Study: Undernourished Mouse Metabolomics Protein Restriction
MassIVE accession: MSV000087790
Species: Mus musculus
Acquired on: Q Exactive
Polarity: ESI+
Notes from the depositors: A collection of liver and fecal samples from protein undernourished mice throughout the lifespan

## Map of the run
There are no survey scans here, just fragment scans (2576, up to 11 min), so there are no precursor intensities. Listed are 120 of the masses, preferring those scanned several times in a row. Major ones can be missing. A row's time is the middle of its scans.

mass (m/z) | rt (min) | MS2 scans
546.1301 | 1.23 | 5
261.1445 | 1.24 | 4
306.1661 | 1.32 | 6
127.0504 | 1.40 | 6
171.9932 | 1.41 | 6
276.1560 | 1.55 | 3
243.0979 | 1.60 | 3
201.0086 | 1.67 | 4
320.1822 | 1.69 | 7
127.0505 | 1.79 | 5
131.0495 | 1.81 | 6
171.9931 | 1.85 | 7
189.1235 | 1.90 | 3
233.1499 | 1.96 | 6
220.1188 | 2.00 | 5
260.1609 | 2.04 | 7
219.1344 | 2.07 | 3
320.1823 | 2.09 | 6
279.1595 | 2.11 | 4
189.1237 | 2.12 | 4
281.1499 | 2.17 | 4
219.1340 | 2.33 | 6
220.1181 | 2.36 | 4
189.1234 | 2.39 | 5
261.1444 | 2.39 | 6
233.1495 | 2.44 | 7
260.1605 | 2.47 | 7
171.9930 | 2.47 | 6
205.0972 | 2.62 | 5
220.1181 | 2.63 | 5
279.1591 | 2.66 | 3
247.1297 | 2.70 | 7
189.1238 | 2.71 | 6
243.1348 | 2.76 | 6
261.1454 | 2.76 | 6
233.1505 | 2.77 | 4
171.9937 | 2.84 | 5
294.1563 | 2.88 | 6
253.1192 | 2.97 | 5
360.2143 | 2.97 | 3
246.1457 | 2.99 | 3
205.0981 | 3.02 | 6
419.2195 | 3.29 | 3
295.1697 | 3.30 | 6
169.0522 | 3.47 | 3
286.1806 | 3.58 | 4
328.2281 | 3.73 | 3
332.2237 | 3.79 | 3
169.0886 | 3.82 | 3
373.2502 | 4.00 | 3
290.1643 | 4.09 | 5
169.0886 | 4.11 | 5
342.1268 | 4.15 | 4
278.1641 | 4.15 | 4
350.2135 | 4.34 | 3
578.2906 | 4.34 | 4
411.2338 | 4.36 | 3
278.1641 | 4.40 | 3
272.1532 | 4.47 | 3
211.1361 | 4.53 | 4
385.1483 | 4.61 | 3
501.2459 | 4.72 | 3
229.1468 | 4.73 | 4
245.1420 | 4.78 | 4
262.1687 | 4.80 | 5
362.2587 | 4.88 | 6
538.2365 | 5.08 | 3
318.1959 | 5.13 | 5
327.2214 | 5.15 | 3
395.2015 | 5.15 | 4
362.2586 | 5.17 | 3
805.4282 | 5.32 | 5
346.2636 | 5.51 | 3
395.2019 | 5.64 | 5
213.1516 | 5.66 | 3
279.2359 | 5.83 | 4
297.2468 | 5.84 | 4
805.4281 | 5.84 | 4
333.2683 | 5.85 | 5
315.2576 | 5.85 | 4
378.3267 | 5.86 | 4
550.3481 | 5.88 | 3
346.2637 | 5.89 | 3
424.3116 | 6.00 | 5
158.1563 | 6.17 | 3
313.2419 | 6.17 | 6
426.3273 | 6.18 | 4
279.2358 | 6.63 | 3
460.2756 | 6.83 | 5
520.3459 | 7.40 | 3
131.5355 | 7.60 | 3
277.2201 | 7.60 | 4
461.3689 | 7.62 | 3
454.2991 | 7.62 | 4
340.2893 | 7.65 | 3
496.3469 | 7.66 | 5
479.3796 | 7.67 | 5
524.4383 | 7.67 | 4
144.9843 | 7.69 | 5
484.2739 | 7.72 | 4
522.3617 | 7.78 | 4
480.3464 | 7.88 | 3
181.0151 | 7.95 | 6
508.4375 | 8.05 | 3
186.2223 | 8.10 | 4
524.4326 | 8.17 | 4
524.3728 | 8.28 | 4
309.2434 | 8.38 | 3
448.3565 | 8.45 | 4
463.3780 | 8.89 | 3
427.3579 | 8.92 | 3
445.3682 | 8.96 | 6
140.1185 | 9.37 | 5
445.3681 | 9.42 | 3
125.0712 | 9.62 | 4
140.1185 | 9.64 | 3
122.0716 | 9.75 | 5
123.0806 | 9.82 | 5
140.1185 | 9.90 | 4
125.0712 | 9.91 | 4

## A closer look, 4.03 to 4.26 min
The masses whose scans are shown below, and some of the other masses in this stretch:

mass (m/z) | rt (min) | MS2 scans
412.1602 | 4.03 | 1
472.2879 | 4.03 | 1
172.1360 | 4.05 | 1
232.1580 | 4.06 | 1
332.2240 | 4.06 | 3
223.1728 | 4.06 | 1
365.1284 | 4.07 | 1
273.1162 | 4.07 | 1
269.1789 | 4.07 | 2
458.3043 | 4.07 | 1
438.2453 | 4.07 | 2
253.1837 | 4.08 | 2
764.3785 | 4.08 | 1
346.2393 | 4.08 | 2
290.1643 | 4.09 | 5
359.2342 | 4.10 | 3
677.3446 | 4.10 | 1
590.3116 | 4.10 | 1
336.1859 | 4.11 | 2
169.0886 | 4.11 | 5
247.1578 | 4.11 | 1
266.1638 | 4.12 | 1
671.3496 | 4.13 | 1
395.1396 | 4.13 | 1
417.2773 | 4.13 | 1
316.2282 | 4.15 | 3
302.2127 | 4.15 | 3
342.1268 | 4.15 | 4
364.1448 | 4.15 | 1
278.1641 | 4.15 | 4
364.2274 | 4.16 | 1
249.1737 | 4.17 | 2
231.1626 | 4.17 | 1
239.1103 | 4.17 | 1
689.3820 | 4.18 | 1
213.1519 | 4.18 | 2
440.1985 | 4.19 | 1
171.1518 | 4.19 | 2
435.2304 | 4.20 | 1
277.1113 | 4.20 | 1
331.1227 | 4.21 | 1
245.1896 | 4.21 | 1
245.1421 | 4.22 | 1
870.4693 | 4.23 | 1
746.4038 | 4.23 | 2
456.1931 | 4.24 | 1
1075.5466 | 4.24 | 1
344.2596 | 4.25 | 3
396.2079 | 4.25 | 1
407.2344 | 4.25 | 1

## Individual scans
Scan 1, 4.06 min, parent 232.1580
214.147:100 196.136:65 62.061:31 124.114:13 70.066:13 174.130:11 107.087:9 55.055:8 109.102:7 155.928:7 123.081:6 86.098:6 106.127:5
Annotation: Losses from the precursor: H2O to 214.147, 2 H2O to 196.136. Low-mass fragments fit 109.102 C8H13+, 86.098 C5H12N+, 70.066 C4H8N+, 55.055 C4H7+.

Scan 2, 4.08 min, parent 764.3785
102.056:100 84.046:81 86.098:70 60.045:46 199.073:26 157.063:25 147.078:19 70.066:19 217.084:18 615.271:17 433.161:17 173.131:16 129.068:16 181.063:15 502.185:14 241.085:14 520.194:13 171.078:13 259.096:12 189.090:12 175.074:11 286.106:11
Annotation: Low-mass fragments fit 102.056 C4H8NO2+, 86.098 C5H12N+, 84.046 C4H6NO+, 70.066 C4H8N+, 60.045 C2H6NO+. Possible markers: 86.098 (leucine or isoleucine immonium), 84.046 (glutamate or glutamine fragment), 70.066 (proline immonium).

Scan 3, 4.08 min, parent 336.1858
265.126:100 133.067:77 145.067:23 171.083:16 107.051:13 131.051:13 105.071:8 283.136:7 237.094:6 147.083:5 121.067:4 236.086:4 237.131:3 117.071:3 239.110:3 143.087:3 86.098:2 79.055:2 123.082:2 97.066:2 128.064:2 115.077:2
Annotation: Low-mass fragments fit 107.051 C7H7O+.

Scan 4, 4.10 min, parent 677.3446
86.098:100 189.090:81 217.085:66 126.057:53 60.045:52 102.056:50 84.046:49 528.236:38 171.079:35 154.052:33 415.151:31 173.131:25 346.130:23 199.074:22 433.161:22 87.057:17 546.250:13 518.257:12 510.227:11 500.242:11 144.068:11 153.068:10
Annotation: Low-mass fragments fit 87.057 C3H7N2O+, 86.098 C5H12N+, 84.046 C4H6NO+, 60.045 C2H6NO+. Possible markers: 86.098 (leucine or isoleucine immonium), 84.046 (glutamate or glutamine fragment).

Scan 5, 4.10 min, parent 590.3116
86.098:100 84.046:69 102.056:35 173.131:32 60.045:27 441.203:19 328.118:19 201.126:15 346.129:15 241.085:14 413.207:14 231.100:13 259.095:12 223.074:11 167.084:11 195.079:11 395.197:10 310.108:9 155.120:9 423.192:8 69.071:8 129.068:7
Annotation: Low-mass fragments fit 102.056 C4H8NO2+, 86.098 C5H12N+, 84.046 C4H6NO+, 69.071 C5H9+, 60.045 C2H6NO+. Possible markers: 86.098 (leucine or isoleucine immonium), 84.046 (glutamate or glutamine fragment).

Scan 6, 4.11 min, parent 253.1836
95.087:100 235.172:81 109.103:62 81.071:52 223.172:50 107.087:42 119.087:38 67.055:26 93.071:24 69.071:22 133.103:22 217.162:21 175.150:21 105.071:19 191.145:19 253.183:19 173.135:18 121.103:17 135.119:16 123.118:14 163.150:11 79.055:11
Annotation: Losses from the precursor: H2O to 235.172, CH2O to 223.172, 2 H2O to 217.162.

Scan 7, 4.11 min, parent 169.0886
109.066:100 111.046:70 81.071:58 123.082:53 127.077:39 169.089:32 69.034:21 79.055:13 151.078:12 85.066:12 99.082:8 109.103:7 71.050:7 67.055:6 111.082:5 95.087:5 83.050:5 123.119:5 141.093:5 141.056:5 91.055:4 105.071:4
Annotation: Losses from the precursor: H2O to 151.078, C2H2O to 127.077, CH2O2 to 123.082, C2H4O2 to 109.066. Low-mass fragments fit 99.082 C6H11O+, 95.087 C7H11+, 85.066 C5H9O+, 81.071 C6H9+, 79.055 C6H7+, 71.050 C4H7O+, 69.034 C4H5O+, 67.055 C5H7+.

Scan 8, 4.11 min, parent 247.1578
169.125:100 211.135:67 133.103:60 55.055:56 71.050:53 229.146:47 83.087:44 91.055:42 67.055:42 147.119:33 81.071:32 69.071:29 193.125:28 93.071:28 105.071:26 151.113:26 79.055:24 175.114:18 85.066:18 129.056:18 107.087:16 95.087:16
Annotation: Losses from the precursor: H2O to 229.146, 2 H2O to 211.135, 3 H2O to 193.125. Low-mass fragments fit 95.087 C7H11+, 85.066 C5H9O+, 83.087 C6H11+, 81.071 C6H9+, 71.050 C4H7O+, 69.071 C5H9+, 67.055 C5H7+, 55.055 C4H7+.

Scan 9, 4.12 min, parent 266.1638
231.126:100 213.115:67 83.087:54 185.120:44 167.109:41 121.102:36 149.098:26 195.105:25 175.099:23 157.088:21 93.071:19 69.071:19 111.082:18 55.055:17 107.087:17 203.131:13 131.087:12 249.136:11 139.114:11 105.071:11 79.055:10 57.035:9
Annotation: Losses from the precursor: NH3 to 249.136, H2O + NH3 to 231.126, C3H9NO2 to 175.099. Low-mass fragments fit 121.102 C9H13+, 93.071 C7H9+, 83.087 C6H11+, 79.055 C6H7+, 69.071 C5H9+, 57.035 C3H5O+, 55.055 C4H7+.

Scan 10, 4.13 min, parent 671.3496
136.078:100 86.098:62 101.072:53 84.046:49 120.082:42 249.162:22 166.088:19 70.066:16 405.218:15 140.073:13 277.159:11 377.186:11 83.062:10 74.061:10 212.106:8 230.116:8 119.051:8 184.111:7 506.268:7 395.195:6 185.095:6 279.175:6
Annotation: Best ion formula, uncertain: C32H47N8O8+. The call may need more than this one scan.

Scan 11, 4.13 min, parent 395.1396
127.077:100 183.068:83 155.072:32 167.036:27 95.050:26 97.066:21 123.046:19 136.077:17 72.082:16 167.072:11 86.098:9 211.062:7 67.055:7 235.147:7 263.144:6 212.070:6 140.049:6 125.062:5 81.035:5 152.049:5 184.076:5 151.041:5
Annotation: Low-mass fragments fit 95.050 C6H7O+, 86.098 C5H12N+, 72.082 C4H10N+, 67.055 C5H7+.

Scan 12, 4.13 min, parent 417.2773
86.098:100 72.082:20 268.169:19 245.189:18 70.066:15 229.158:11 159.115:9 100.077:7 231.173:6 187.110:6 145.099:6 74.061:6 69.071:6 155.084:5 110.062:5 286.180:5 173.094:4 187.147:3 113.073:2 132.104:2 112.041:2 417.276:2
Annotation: Low-mass fragments fit 86.098 C5H12N+, 74.061 C3H8NO+, 72.082 C4H10N+, 70.066 C4H8N+, 69.071 C5H9+. Possible markers: 86.098 (leucine or isoleucine immonium), 70.066 (proline immonium).

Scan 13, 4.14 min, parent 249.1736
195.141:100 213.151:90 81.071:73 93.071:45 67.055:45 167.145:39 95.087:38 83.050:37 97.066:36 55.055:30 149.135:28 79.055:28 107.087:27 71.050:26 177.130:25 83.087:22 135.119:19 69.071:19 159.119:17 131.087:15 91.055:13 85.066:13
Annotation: Losses from the precursor: 2 H2O to 213.151, 3 H2O to 195.141. Low-mass fragments fit 85.066 C5H9O+, 83.087 C6H11+, 71.050 C4H7O+, 69.071 C5H9+, 55.055 C4H7+.

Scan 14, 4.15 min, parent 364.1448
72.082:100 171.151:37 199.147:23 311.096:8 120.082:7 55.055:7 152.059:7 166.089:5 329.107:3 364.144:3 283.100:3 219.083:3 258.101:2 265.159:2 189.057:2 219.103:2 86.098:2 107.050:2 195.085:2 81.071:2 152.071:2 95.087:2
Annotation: Likely formula C15H25NO7S ([M+H]+, ion C15H26NO7S+). A better scan would help confirm this. Estimated probability 0.79.
Structure candidates for C15H25NO7S [M+H]+, most likely first: NC(CSC(CC(=O)CCCCCCCC(=O)O)C(=O)O)C(=O)O (in silico): 12% | none of these: 88%
Peak formulas, by exact mass: 364.144 C15H26NO7S+ (precursor) | 311.096 C15H19O5S+ (2 H2O + NH3 lost) | 72.082 C4H10N+ | 55.055 C4H7+

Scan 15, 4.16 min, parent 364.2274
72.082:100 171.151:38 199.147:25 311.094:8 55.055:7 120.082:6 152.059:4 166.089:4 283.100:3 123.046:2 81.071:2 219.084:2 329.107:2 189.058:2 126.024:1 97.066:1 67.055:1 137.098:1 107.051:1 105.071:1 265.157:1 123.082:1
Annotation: Low-mass fragments fit 72.082 C4H10N+, 55.055 C4H7+.

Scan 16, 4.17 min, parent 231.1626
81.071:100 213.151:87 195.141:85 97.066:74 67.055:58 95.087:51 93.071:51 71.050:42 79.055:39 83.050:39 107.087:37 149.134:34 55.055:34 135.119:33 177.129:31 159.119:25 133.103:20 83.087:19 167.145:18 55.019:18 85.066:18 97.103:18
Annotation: Ion formula C13H19N4+; adduct and structure open. May be an in-source fragment.

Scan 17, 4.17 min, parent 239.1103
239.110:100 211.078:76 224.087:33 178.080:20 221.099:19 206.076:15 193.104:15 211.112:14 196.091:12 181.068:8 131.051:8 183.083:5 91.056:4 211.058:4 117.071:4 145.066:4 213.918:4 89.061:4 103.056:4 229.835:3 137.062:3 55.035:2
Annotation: Losses from the precursor: H2O to 221.099, C2H4 to 211.078, CH2O2 to 193.104. Ranked ion formulas (unconfirmed): C13H19O2S+, score 0.55. Assuming C13H19O2S+: assigned ions: 221.099 C13H17OS+, 211.078 C11H15O2S+, 193.104 C12H17S+, 183.083 C10H15OS+, 181.068 C10H13OS+.

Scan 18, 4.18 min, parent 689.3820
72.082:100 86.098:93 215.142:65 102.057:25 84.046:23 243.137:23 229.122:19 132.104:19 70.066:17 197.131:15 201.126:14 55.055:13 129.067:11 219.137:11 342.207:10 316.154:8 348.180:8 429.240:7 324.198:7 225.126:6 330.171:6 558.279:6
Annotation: Low-mass fragments fit 86.098 C5H12N+, 84.046 C4H6NO+, 72.082 C4H10N+, 70.066 C4H8N+, 55.055 C4H7+. Possible markers: 86.098 (leucine or isoleucine immonium), 84.046 (glutamate or glutamine fragment), 70.066 (proline immonium).

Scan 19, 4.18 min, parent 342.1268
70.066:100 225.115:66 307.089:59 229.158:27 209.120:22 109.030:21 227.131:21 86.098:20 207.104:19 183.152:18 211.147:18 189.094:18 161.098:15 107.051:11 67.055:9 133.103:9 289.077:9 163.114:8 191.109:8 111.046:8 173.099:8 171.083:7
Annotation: Losses from the precursor: H2O + NH3 to 307.089. Low-mass fragments fit 86.098 C5H12N+, 70.066 C4H8N+, 67.055 C5H7+. Possible markers: 86.098 (leucine or isoleucine immonium), 70.066 (proline immonium).

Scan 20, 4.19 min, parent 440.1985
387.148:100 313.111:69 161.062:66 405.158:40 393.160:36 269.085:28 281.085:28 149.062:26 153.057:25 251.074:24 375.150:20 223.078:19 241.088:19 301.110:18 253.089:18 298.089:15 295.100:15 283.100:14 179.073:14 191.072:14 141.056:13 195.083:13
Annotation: Unknown.

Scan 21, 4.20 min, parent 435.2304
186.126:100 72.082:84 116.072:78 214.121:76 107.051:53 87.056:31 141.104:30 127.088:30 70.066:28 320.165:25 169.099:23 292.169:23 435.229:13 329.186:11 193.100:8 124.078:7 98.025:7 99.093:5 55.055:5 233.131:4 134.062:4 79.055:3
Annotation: Low-mass fragments fit 87.056 C3H7N2O+, 72.082 C4H10N+, 70.066 C4H8N+. Possible markers: 70.066 (proline immonium).

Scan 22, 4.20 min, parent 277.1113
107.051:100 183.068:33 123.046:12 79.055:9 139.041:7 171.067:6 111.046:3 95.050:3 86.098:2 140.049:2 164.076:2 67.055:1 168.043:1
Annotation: Best ion formula, uncertain: C12H21O5S+. This ion alone may not settle the call.

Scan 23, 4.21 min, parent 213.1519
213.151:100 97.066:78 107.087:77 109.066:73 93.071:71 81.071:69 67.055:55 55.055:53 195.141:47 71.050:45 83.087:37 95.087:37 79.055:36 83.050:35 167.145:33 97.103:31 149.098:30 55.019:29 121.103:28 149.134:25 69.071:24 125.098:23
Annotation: Losses from the precursor: H2O to 195.141, CH2O2 to 167.145. Low-mass fragments fit 97.066 C6H9O+.

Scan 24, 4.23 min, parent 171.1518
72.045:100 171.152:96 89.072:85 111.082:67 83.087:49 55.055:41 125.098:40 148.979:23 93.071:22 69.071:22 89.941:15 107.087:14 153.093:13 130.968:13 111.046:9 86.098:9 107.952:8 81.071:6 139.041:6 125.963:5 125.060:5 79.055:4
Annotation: Low-mass fragments fit 89.072 C3H9N2O+, 86.098 C5H12N+, 83.087 C6H11+, 81.071 C6H9+, 72.045 C3H6NO+, 69.071 C5H9+, 55.055 C4H7+.

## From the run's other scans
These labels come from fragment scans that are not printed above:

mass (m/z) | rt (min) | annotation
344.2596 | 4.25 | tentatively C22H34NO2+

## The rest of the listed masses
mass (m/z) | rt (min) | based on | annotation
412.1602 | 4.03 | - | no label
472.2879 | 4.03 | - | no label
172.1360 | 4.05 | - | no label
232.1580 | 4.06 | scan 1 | no label
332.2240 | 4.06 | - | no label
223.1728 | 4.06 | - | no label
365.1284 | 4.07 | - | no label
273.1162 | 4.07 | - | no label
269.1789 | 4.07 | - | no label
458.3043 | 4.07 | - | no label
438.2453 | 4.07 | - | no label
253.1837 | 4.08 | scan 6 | no label
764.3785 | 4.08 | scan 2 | no label
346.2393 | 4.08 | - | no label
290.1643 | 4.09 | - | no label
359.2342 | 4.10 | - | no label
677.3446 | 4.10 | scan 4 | no label
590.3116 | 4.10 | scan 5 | no label
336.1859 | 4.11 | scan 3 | no label
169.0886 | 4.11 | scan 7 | no label
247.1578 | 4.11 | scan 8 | no label
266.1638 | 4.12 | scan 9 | no label
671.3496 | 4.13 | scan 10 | tentatively C32H47N8O8+
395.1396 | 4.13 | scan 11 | no label
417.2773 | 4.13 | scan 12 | no label
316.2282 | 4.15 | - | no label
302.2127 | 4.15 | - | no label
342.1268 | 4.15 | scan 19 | no label
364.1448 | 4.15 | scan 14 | probably C15H25NO7S [M+H]+
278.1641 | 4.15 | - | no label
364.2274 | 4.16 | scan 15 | no label
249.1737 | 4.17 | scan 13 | no label
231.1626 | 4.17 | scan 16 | probably C13H19N4+
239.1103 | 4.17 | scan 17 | no label
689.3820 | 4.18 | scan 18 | no label
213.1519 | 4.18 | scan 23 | no label
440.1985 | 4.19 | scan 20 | no label
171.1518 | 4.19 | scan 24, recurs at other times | no label (perhaps background, or a peak's tail)
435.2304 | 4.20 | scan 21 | no label
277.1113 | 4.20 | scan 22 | tentatively C12H21O5S+
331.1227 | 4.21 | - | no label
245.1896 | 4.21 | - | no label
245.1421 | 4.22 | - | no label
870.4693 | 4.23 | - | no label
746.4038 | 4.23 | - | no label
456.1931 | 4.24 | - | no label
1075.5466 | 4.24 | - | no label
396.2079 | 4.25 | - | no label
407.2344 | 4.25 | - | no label